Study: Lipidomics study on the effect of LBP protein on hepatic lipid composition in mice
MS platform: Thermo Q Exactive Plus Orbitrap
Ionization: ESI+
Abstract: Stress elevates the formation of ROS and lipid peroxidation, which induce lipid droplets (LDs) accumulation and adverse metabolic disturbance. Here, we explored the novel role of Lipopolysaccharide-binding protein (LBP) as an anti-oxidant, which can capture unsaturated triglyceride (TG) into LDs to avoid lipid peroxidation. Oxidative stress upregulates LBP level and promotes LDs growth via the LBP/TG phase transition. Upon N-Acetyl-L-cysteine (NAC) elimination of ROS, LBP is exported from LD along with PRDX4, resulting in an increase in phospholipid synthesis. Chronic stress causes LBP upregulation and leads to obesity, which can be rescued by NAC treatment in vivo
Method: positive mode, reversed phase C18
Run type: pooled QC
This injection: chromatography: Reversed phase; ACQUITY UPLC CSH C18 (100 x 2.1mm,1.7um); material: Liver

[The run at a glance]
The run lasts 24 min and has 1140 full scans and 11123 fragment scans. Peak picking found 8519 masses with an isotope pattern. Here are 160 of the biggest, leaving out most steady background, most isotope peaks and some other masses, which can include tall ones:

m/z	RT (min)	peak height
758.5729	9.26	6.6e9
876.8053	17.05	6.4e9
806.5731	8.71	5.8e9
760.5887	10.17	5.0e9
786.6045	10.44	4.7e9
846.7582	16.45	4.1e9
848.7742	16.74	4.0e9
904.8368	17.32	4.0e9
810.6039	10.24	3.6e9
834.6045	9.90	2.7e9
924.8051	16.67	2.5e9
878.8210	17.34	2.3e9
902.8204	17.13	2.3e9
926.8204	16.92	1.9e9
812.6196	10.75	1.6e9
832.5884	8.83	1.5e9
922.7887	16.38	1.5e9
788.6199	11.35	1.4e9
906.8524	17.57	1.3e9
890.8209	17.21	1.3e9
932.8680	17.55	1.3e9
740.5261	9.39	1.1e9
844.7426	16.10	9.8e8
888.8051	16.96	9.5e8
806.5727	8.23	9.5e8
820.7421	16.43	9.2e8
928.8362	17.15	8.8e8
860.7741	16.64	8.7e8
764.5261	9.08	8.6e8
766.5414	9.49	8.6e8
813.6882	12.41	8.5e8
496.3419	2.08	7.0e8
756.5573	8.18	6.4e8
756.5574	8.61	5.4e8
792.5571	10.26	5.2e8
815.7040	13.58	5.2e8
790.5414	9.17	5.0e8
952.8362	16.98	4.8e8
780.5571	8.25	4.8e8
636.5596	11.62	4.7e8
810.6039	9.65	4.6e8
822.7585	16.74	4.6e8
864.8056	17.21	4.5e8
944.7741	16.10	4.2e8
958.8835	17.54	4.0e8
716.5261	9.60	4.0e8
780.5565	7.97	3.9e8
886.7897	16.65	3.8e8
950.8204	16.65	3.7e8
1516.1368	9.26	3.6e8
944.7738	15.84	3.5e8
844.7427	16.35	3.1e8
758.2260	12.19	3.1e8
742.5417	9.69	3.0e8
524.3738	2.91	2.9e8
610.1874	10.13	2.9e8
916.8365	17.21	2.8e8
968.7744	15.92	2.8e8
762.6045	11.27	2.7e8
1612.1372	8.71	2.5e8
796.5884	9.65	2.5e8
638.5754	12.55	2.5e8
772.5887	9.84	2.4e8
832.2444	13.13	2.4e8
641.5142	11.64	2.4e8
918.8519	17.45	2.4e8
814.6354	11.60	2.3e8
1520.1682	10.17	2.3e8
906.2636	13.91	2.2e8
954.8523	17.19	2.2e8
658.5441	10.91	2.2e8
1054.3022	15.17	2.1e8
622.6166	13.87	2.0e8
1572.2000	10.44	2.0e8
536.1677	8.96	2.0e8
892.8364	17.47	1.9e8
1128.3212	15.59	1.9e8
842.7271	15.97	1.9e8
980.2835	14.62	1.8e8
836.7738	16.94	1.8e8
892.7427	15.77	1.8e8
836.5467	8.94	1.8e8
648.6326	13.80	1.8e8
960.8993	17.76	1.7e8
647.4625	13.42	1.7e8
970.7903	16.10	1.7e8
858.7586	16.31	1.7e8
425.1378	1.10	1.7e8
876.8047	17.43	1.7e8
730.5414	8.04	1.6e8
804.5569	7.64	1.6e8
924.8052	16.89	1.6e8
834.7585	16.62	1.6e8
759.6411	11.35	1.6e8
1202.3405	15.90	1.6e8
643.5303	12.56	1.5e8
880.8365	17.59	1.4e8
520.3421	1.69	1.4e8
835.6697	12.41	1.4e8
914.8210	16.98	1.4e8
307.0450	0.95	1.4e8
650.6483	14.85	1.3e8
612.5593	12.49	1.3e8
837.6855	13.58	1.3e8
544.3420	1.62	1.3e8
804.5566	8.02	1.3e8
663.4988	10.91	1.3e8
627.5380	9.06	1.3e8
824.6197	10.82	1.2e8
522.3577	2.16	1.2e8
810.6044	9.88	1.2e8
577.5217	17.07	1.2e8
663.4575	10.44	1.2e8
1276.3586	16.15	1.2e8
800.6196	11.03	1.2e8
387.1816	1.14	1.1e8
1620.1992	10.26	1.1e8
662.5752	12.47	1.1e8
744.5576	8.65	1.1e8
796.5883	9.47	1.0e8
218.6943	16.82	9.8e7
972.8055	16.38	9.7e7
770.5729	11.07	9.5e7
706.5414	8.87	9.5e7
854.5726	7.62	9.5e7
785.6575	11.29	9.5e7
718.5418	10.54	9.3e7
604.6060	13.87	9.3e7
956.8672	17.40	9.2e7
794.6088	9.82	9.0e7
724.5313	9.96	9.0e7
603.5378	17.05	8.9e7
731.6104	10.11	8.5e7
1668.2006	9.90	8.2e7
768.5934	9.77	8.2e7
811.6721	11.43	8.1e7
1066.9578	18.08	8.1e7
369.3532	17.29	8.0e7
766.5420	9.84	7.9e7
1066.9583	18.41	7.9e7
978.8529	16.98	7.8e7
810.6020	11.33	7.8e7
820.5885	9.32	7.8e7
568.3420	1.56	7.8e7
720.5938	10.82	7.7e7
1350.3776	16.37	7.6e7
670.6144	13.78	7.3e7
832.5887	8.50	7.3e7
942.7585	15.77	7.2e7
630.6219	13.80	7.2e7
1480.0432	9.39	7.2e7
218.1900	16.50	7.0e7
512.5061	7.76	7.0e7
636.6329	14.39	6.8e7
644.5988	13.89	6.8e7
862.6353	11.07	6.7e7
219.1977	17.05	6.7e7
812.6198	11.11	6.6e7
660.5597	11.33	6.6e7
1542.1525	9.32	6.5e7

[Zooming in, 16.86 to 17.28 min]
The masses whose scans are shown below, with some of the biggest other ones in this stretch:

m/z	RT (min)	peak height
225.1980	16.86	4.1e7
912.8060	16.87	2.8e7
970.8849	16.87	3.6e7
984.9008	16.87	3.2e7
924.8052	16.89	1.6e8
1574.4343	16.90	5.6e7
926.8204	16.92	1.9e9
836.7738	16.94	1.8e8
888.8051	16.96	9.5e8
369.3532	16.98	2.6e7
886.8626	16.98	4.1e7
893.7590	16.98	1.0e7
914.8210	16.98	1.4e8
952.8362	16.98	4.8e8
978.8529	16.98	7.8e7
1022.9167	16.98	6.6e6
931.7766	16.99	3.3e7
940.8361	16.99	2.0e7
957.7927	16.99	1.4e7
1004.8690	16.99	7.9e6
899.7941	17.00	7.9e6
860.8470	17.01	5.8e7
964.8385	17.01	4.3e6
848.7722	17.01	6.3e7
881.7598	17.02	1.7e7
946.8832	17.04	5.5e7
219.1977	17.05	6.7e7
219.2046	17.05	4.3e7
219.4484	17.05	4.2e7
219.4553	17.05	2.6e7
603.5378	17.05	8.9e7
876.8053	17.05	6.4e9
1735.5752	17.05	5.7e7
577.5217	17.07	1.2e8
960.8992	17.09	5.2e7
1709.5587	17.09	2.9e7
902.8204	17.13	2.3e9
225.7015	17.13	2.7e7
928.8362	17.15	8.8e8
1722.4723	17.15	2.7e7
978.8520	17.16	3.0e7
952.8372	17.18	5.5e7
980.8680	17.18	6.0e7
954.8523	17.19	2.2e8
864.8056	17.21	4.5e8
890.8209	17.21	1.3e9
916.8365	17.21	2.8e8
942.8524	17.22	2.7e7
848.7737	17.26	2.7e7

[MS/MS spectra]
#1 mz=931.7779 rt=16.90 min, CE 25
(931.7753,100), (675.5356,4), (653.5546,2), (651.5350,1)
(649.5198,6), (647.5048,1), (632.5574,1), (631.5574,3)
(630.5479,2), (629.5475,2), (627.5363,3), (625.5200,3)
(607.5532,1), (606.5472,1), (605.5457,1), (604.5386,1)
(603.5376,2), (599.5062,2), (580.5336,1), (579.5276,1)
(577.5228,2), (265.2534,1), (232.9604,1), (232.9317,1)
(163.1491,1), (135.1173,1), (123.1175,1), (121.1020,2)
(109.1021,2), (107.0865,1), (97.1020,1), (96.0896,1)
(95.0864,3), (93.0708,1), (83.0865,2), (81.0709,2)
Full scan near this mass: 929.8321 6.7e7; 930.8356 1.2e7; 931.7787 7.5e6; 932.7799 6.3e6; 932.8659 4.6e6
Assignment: Tentative composition C59H104NaO6+.
Fragment ions: 931.7753 = precursor; 675.5356 = C43H72NaO4+; 649.5198 = C41H70NaO4+; 647.5048 = C41H68NaO4+; 627.5363 = C39H72NaO4+; 625.5200 = C39H70NaO4+; 265.2534 = C16H34NaO+; 163.1491 = C12H19+; 135.1173 = C10H15+; 123.1175 = C9H15+; 121.1020 = C9H13+; 109.1021 = C8H13+; 107.0865 = C8H11+; 97.1020 = C7H13+; 95.0864 = C7H11+; 93.0708 = C7H9+; 83.0865 = C6H11+; 81.0709 = C6H9+

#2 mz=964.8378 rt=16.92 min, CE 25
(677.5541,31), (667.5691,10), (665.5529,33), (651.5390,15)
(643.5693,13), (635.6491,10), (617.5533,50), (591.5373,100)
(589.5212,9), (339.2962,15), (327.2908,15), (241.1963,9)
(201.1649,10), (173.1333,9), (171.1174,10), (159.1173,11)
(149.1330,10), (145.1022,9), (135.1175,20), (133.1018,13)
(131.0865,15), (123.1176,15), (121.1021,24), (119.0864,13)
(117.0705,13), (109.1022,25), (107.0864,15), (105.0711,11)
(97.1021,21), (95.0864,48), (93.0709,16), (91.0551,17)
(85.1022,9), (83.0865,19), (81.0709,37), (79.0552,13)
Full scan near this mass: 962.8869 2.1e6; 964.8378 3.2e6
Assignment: Level 3: TG 59:7 | C62H106O6 | [M+NH4]+.
Fragment ions: 677.5541 = C45H73O4+; 667.5691 = C44H75O4+; 651.5390 = C43H71O4+; 643.5693 = C42H75O4+; 617.5533 = C40H73O4+; 591.5373 = C38H71O4+; 339.2962 = C24H37N+•; 327.2908 = C20H39O3+; 241.1963 = C18H25+; 201.1649 = C15H21+; 173.1333 = C13H17+; 171.1174 = C13H15+; 159.1173 = C12H15+; 149.1330 = C11H17+; 145.1022 = C11H13+; 135.1175 = C10H15+; 133.1018 = C10H13+; 131.0865 = C10H11+; 123.1176 = C9H15+; 121.1021 = C9H13+; 119.0864 = C9H11+; 117.0705 = C9H9+; 109.1022 = C8H13+; 107.0864 = C8H11+; 105.0711 = C8H9+; 97.1021 = C7H13+; 95.0864 = C7H11+; 93.0709 = C7H9+; 91.0551 = C7H7+; 85.1022 = C6H13+; 83.0865 = C6H11+; 81.0709 = C6H9+; 79.0552 = C6H7+

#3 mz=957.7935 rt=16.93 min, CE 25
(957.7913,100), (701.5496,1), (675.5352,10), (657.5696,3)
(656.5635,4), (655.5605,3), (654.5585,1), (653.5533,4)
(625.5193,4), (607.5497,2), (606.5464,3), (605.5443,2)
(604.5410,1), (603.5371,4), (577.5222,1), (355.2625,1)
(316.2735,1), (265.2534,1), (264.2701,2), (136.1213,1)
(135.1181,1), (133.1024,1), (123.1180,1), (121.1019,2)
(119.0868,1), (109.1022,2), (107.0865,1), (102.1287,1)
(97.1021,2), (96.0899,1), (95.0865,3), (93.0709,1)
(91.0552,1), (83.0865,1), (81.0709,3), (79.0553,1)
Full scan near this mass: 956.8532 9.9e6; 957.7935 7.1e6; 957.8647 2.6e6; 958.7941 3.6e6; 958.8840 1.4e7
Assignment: Ion formula C61H106NaO6+; adduct and structure open. This ion alone may not settle the call.

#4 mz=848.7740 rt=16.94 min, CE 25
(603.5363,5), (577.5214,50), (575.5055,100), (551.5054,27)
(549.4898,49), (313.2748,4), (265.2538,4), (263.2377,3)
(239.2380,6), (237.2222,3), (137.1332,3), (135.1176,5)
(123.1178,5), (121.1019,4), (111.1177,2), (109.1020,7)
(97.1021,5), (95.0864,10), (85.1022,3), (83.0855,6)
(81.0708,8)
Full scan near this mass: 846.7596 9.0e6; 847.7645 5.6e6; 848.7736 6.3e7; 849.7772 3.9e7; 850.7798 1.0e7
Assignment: Level 3: TG 50:2 | C53H98O6 | [M+NH4]+.
Fragment ions: 265.2538 = C18H33O+; 239.2380 = C16H31O+; 135.1176 = C10H15+; 123.1178 = C9H15+; 121.1019 = C9H13+; 109.1020 = C8H13+; 97.1021 = C7H13+; 95.0864 = C7H11+; 83.0855 = C6H11+; 81.0708 = C6H9+

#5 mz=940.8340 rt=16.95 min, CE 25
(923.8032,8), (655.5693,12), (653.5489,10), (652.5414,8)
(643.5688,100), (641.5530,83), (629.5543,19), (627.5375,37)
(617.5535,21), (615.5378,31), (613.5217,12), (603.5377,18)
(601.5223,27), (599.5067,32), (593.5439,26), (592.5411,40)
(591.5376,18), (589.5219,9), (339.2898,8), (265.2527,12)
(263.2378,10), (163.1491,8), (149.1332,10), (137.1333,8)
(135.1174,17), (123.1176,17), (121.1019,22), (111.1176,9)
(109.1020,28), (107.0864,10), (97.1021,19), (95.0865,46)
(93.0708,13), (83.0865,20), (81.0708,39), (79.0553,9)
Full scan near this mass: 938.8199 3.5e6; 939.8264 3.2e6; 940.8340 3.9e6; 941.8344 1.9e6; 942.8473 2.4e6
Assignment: Ion formula C60H110NO6+; adduct and structure open. Confidence 0.98. Likely class: Glycerolipids.
Fragment ions: 655.5693 = C43H75O4+; 643.5688 = C42H75O4+; 629.5543 = C41H73O4+; 627.5375 = C41H71O4+; 617.5535 = C40H73O4+; 615.5378 = C40H71O4+; 613.5217 = C40H69O4+; 603.5377 = C39H71O4+; 601.5223 = C39H69O4+; 599.5067 = C39H67O4+; 591.5376 = C38H71O4+; 589.5219 = C38H69O4+; 163.1491 = C12H19+; 149.1332 = C11H17+; 137.1333 = C10H17+; 135.1174 = C10H15+; 123.1176 = C9H15+; 121.1019 = C9H13+; 111.1176 = C8H15+; 109.1020 = C8H13+; 107.0864 = C8H11+; 97.1021 = C7H13+; 95.0865 = C7H11+; 93.0708 = C7H9+; 83.0865 = C6H11+; 81.0708 = C6H9+; 79.0553 = C6H7+

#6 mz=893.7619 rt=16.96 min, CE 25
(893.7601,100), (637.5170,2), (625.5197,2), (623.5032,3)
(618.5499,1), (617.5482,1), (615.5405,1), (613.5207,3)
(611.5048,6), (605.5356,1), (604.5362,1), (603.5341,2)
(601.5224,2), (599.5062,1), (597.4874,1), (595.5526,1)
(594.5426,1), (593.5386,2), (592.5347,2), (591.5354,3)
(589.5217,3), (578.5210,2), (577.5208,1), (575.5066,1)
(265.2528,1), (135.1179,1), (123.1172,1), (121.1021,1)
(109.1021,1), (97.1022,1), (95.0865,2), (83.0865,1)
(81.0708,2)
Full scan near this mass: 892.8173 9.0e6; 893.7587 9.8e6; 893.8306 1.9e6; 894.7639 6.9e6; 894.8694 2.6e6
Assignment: Tentative composition C56H102NaO6+.
Fragment ions: 893.7601 = precursor; 625.5197 = C39H70NaO4+; 615.5405 = C40H71O4+; 613.5207 = C38H70NaO4+; 611.5048 = C38H68NaO4+; 594.5426 = C41H70O2+•; 591.5354 = C36H72NaO4+; 577.5208 = C35H70NaO4+; 265.2528 = C16H34NaO+; 135.1179 = C10H15+; 123.1172 = C9H15+; 121.1021 = C9H13+; 109.1021 = C8H13+; 97.1022 = C7H13+; 95.0865 = C7H11+; 83.0865 = C6H11+; 81.0708 = C6H9+

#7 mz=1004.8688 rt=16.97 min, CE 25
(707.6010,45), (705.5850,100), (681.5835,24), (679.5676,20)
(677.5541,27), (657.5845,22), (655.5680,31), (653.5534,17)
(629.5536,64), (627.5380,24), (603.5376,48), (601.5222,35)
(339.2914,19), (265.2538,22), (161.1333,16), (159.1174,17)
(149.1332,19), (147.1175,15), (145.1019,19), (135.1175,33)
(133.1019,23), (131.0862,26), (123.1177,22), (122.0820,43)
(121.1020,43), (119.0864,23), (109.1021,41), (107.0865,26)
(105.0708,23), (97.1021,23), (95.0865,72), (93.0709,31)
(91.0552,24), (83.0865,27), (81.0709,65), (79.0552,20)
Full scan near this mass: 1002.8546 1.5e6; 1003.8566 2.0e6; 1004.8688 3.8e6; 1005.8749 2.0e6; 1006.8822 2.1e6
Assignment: Ion formula C65H114NO6+; adduct and structure open. Confidence 0.97. Likely class: Glycerolipids.
Fragment ions: 707.6010 = C47H79O4+; 705.5850 = C47H77O4+; 677.5541 = C45H73O4+; 657.5845 = C43H77O4+; 653.5534 = C43H73O4+; 629.5536 = C41H73O4+; 627.5380 = C41H71O4+; 603.5376 = C39H71O4+; 601.5222 = C39H69O4+; 339.2914 = C21H39O3+; 265.2538 = C18H33O+; 161.1333 = C12H17+; 159.1174 = C12H15+; 149.1332 = C11H17+; 147.1175 = C11H15+; 145.1019 = C11H13+; 135.1175 = C10H15+; 133.1019 = C10H13+; 131.0862 = C10H11+; 123.1177 = C9H15+; 121.1020 = C9H13+; 119.0864 = C9H11+; 109.1021 = C8H13+; 107.0865 = C8H11+; 105.0708 = C8H9+; 97.1021 = C7H13+; 95.0865 = C7H11+; 93.0709 = C7H9+; 91.0552 = C7H7+; 83.0865 = C6H11+; 81.0709 = C6H9+; 79.0552 = C6H7+

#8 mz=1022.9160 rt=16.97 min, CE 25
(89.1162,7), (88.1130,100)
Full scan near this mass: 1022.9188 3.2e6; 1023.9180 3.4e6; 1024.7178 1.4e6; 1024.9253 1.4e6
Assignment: Tentative composition C66H120NO6+. A better scan would help confirm this. Confidence 0.76.

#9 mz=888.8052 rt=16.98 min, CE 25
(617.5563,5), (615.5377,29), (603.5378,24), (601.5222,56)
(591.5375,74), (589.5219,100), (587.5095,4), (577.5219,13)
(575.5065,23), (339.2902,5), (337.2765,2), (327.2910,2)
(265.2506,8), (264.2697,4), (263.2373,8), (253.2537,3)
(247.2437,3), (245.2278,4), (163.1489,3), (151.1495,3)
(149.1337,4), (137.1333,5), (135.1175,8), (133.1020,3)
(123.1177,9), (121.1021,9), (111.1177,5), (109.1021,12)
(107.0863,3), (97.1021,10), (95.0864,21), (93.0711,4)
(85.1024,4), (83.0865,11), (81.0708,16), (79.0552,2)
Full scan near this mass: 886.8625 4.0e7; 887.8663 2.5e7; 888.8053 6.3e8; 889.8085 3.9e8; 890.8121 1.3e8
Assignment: Level 3: TG 53:3 | C56H102O6 | [M+NH4]+.
Fragment ions: 617.5563 = C40H73O4+; 615.5377 = C40H71O4+; 603.5378 = C39H71O4+; 601.5222 = C39H69O4+; 591.5375 = C38H71O4+; 589.5219 = C38H69O4+; 577.5219 = C37H69O4+; 575.5065 = C37H67O4+; 264.2697 = C18H34N+; 149.1337 = C11H17+; 137.1333 = C10H17+; 135.1175 = C10H15+; 123.1177 = C9H15+; 121.1021 = C9H13+; 111.1177 = C8H15+; 109.1021 = C8H13+; 97.1021 = C7H13+; 95.0864 = C7H11+; 93.0711 = C7H9+; 85.1024 = C6H13+; 83.0865 = C6H11+; 81.0708 = C6H9+

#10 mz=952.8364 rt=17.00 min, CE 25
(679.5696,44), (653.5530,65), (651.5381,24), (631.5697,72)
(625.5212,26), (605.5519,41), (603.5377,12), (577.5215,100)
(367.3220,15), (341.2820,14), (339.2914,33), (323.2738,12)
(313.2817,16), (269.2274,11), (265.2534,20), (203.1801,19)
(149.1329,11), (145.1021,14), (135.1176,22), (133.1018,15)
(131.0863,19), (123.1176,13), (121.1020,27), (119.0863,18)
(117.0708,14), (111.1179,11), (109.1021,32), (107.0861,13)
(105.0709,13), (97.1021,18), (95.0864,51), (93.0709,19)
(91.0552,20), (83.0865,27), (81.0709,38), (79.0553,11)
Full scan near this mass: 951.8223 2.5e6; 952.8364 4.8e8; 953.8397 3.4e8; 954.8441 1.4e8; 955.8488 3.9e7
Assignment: Level 3: TG 58:6 | C61H106O6 | [M+NH4]+. Sum composition; the individual chains are not resolved.
Fragment ions: 679.5696 = C45H75O4+; 651.5381 = C43H71O4+; 631.5697 = C41H75O4+; 603.5377 = C39H71O4+; 339.2914 = C21H39O3+; 149.1329 = C11H17+; 145.1021 = C11H13+; 135.1176 = C10H15+; 133.1018 = C10H13+; 131.0863 = C10H11+; 123.1176 = C9H15+; 121.1020 = C9H13+; 119.0863 = C9H11+; 117.0708 = C9H9+; 111.1179 = C8H15+; 109.1021 = C8H13+; 107.0861 = C8H11+; 105.0709 = C8H9+; 97.1021 = C7H13+; 95.0864 = C7H11+; 93.0709 = C7H9+; 91.0552 = C7H7+; 83.0865 = C6H11+; 81.0709 = C6H9+; 79.0553 = C6H7+

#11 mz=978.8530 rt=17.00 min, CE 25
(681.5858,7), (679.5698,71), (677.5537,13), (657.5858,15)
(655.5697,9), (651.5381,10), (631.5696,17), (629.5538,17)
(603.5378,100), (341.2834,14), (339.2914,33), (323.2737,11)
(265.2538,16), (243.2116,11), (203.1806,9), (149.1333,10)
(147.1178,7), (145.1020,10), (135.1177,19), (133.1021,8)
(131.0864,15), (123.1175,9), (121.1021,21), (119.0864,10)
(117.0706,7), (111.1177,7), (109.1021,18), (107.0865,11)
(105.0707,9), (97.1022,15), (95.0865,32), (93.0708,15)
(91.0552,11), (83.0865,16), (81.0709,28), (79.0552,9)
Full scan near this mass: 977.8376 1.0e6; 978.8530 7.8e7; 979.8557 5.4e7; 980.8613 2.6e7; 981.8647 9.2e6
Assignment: Lipid: TG 60:7 (C63H108O6, [M+NH4]+).
Fragment ions: 681.5858 = C45H77O4+; 679.5698 = C45H75O4+; 677.5537 = C45H73O4+; 657.5858 = C43H77O4+; 655.5697 = C43H75O4+; 651.5381 = C43H71O4+; 631.5696 = C41H75O4+; 629.5538 = C41H73O4+; 603.5378 = C39H71O4+; 339.2914 = C21H39O3+; 265.2538 = C18H33O+; 203.1806 = C15H23+; 149.1333 = C11H17+; 147.1178 = C11H15+; 145.1020 = C11H13+; 135.1177 = C10H15+; 133.1021 = C10H13+; 131.0864 = C10H11+; 123.1175 = C9H15+; 121.1021 = C9H13+; 119.0864 = C9H11+; 117.0706 = C9H9+; 111.1177 = C8H15+; 109.1021 = C8H13+; 107.0865 = C8H11+; 105.0707 = C8H9+; 97.1022 = C7H13+; 95.0865 = C7H11+; 93.0708 = C7H9+; 91.0552 = C7H7+; 83.0865 = C6H11+; 81.0709 = C6H9+; 79.0552 = C6H7+

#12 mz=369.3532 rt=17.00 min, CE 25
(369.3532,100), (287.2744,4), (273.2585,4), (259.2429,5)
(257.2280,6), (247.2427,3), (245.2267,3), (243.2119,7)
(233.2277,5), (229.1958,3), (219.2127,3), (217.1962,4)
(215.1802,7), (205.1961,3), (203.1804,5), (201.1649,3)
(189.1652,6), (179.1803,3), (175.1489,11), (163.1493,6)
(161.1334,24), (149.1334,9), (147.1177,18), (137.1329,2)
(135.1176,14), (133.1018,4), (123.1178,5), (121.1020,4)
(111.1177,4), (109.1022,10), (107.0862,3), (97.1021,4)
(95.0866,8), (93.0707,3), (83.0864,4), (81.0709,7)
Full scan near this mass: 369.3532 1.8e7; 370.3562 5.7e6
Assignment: Ion formula C27H45+; adduct and structure open. Confidence 1.00. Likely class: Steroids and steroid derivatives.
Fragment ions: 369.3532 = precursor; 257.2280 = C19H29+; 243.2119 = C18H27+; 233.2277 = C17H29+; 219.2127 = C16H27+; 217.1962 = C16H25+; 205.1961 = C15H25+; 203.1804 = C15H23+; 201.1649 = C15H21+; 189.1652 = C14H21+; 179.1803 = C13H23+; 175.1489 = C13H19+; 163.1493 = C12H19+; 161.1334 = C12H17+; 149.1334 = C11H17+; 147.1177 = C11H15+; 137.1329 = C10H17+; 135.1176 = C10H15+; 133.1018 = C10H13+; 123.1178 = C9H15+; 121.1020 = C9H13+; 111.1177 = C8H15+; 109.1022 = C8H13+; 107.0862 = C8H11+; 97.1021 = C7H13+; 95.0866 = C7H11+; 93.0707 = C7H9+; 83.0864 = C6H11+; 81.0709 = C6H9+

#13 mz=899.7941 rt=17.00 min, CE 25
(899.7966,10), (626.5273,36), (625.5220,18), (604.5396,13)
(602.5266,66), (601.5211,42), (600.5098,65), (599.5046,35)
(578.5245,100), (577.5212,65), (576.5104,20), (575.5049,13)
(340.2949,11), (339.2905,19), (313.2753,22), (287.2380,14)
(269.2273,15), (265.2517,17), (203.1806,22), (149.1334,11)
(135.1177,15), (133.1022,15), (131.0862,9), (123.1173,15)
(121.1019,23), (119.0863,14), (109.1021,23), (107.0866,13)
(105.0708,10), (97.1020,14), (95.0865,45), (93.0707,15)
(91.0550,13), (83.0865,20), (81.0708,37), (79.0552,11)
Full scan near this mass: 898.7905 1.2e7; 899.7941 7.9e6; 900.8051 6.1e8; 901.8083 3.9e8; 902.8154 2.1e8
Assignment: Ion formula C57H104NO6+; adduct and structure open. The selected precursor is its M+1 isotope peak.

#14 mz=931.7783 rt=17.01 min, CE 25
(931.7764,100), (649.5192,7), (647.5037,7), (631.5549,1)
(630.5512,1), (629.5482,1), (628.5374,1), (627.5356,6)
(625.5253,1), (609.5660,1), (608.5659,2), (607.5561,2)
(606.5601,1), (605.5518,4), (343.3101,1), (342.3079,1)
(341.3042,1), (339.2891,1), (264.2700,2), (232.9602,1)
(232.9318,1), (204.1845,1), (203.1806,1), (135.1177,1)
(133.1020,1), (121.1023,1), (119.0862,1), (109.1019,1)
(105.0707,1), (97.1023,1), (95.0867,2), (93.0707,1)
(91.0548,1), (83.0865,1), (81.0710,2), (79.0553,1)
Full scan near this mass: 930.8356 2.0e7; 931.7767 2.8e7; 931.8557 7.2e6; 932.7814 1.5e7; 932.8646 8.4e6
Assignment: Ion formula C59H104NaO6+; adduct and structure open. Confidence 0.99. Likely class: Glycerolipids.
Fragment ions: 931.7764 = precursor; 627.5356 = C39H72NaO4+; 625.5253 = C41H69O4+; 609.5660 = C42H73O2+; 605.5518 = C37H74NaO4+; 339.2891 = C19H40NaO3+; 203.1806 = C15H23+; 135.1177 = C10H15+; 133.1020 = C10H13+; 121.1023 = C9H13+; 119.0862 = C9H11+; 109.1019 = C8H13+; 105.0707 = C8H9+; 97.1023 = C7H13+; 95.0867 = C7H11+; 93.0707 = C7H9+; 91.0548 = C7H7+; 83.0865 = C6H11+; 81.0710 = C6H9+; 79.0553 = C6H7+

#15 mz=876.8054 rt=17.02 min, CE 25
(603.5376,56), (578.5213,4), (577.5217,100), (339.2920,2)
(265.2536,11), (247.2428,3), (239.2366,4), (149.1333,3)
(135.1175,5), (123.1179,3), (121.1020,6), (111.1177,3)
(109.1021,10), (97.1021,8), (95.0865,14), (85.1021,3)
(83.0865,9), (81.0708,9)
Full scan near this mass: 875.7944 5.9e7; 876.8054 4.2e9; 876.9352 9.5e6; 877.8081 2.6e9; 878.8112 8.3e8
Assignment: Lipid: TG 52:2 (C55H102O6, [M+NH4]+). Only the total of carbons and double bonds is known.
Fragment ions: 603.5376 = C39H71O4+; 577.5217 = C37H69O4+; 135.1175 = C10H15+; 121.1020 = C9H13+; 109.1021 = C8H13+; 97.1021 = C7H13+; 95.0865 = C7H11+; 83.0865 = C6H11+; 81.0708 = C6H9+

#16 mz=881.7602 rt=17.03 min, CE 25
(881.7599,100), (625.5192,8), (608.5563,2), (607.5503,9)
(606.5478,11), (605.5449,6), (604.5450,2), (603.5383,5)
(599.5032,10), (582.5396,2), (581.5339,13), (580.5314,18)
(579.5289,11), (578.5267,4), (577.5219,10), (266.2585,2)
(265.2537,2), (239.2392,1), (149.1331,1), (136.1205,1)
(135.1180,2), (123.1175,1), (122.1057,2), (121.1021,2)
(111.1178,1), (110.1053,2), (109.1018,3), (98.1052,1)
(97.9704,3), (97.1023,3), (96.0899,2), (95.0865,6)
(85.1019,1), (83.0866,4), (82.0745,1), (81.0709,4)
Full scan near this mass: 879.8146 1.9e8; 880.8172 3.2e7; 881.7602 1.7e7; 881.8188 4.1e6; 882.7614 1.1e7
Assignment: Elutes with scan 15, and the two masses fit one molecule, C55H102O6, as [M+NH4]+ there and [M+Na]+ here. The ion is then C55H102NaO6+.

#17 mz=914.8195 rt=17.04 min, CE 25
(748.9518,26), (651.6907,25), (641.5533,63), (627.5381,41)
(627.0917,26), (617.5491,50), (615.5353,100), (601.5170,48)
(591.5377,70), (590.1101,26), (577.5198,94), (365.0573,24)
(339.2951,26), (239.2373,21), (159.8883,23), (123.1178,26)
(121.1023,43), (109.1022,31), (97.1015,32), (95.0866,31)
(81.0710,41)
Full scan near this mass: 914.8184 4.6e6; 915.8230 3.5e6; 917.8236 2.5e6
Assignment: Ion formula C58H108NO6+; adduct and structure open.

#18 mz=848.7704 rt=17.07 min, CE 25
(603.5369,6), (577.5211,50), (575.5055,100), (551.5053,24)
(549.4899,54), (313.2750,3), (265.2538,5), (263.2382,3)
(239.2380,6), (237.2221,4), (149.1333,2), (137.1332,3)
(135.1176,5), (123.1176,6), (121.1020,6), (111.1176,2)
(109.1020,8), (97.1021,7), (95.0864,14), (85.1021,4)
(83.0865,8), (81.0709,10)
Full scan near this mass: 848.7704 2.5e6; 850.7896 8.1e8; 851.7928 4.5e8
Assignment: triacylglycerol; TG 50:2; C53H98O6; [M+NH4]+.
Fragment ions: 265.2538 = C18H33O+; 239.2380 = C16H31O+; 135.1176 = C10H15+; 123.1176 = C9H15+; 121.1020 = C9H13+; 109.1020 = C8H13+; 97.1021 = C7H13+; 95.0864 = C7H11+; 83.0865 = C6H11+; 81.0709 = C6H9+

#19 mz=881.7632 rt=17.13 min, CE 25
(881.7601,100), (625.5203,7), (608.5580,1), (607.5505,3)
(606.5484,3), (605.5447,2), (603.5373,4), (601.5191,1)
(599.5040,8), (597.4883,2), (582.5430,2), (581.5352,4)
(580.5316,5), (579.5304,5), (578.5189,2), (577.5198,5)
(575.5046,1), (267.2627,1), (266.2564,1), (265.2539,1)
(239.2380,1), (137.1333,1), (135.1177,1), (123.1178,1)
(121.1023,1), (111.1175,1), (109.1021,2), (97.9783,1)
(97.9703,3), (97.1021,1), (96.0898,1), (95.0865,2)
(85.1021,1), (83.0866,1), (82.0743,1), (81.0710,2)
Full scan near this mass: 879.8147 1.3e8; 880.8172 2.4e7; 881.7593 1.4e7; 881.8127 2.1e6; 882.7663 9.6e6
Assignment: Comes out with scan 15, and the two masses fit one molecule, C55H102O6, as [M+NH4]+ there and [M+Na]+ here. So this ion is probably C55H102NaO6+.
Fragment ions: 881.7601 = precursor; 625.5203 = C39H70NaO4+; 608.5580 = C40H73NaO2+•; 599.5040 = C37H68NaO4+; 597.4883 = C37H66NaO4+; 582.5430 = C40H70O2+•; 581.5352 = C40H69O2+; 577.5198 = C35H70NaO4+; 575.5046 = C35H68NaO4+; 265.2539 = C18H33O+; 137.1333 = C10H17+; 135.1177 = C10H15+; 123.1178 = C9H15+; 121.1023 = C9H13+; 111.1175 = C8H15+; 109.1021 = C8H13+; 97.1021 = C7H13+; 95.0865 = C7H11+; 85.1021 = C6H13+; 83.0866 = C6H11+; 81.0710 = C6H9+

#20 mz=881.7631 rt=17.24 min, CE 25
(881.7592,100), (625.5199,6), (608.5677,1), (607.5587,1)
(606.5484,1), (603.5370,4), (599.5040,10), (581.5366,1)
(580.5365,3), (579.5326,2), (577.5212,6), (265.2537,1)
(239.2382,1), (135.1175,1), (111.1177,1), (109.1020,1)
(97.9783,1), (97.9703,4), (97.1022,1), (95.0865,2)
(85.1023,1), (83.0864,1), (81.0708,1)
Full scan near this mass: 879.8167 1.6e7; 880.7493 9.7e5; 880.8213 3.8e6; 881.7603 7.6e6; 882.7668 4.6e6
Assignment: This mass peaks at the same time as that of scan 15, and the two masses fit one molecule, C55H102O6, as [M+NH4]+ there and [M+Na]+ here. The ion is then C55H102NaO6+.
Fragment ions: 881.7592 = precursor; 625.5199 = C39H70NaO4+; 603.5370 = C37H72NaO4+; 599.5040 = C37H68NaO4+; 581.5366 = C40H69O2+; 577.5212 = C35H70NaO4+; 239.2382 = C16H31O+; 135.1175 = C10H15+; 111.1177 = C8H15+; 109.1020 = C8H13+; 97.1022 = C7H13+; 95.0865 = C7H11+; 85.1023 = C6H13+; 83.0864 = C6H11+; 81.0708 = C6H9+

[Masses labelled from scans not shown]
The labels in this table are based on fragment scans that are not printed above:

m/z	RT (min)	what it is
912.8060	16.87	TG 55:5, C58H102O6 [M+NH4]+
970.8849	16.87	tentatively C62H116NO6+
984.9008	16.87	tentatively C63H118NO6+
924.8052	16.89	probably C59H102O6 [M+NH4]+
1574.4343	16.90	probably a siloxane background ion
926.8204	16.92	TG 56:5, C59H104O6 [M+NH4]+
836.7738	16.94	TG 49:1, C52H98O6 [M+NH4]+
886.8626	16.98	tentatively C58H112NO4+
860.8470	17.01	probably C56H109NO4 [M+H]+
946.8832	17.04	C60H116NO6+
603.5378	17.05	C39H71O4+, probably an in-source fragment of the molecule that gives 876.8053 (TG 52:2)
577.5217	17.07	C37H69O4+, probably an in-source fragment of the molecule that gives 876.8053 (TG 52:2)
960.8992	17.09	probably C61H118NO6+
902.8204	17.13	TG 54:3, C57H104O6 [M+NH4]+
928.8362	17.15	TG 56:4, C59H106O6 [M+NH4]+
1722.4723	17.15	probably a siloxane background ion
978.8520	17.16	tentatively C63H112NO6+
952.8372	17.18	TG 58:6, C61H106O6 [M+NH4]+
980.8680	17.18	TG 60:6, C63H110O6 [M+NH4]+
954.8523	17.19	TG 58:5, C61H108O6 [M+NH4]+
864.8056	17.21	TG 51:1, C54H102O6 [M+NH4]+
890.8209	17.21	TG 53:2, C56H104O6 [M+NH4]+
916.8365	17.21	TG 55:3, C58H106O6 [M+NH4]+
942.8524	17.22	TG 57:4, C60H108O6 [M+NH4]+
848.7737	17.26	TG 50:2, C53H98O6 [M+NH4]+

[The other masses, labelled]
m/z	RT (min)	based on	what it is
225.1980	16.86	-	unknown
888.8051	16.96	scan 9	TG 53:3, C56H102O6 [M+NH4]+
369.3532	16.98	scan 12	C27H45+
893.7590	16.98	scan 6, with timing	probably [M+Na]+ of the molecule that gives 888.8051 (TG 53:3)
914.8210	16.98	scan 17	probably C58H108NO6+
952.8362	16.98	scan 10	TG 58:6, C61H106O6 [M+NH4]+
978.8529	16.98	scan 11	TG 60:7, C63H108O6 [M+NH4]+
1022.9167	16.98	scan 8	tentatively C66H120NO6+
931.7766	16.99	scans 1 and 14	tentatively C59H104NaO6+
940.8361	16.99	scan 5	C60H110NO6+
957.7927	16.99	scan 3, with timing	probably [M+Na]+ of the molecule that gives 952.8362 (TG 58:6)
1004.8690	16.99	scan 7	C65H114NO6+
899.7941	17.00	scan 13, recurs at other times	perhaps an isotope peak of C57H104NO6+ (perhaps background, or a peak's tail)
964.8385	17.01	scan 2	TG 59:7, C62H106O6 [M+NH4]+
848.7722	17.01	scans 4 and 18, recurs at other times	TG 50:2, C53H98O6 [M+NH4]+ (perhaps background, or a peak's tail)
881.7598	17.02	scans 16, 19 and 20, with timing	probably [M+Na]+ of the molecule that gives 876.8053 (TG 52:2)
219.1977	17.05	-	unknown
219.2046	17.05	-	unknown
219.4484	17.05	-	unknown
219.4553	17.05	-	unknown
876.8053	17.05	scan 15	TG 52:2, C55H102O6 [M+NH4]+
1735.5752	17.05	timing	probably [2M+NH4]+ of the molecule that gives 876.8053 (TG 52:2)
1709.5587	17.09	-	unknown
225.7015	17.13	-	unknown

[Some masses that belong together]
- At 16.96 min, 2 masses probably come from one molecule, TG 53:3 (C56H102O6): 888.8051 [M+NH4]+ and 893.7590 [M+Na]+.
- At 16.98 min, 2 masses probably come from one molecule, TG 58:6 (C61H106O6): 952.8362 [M+NH4]+ and 957.7927 [M+Na]+.
- At 17.05 min, 5 masses probably come from one molecule, TG 52:2 (C55H102O6): 876.8053 [M+NH4]+, 881.7598 [M+Na]+, 1735.5752 [2M+NH4]+, 577.5217 fragment and 603.5378 fragment.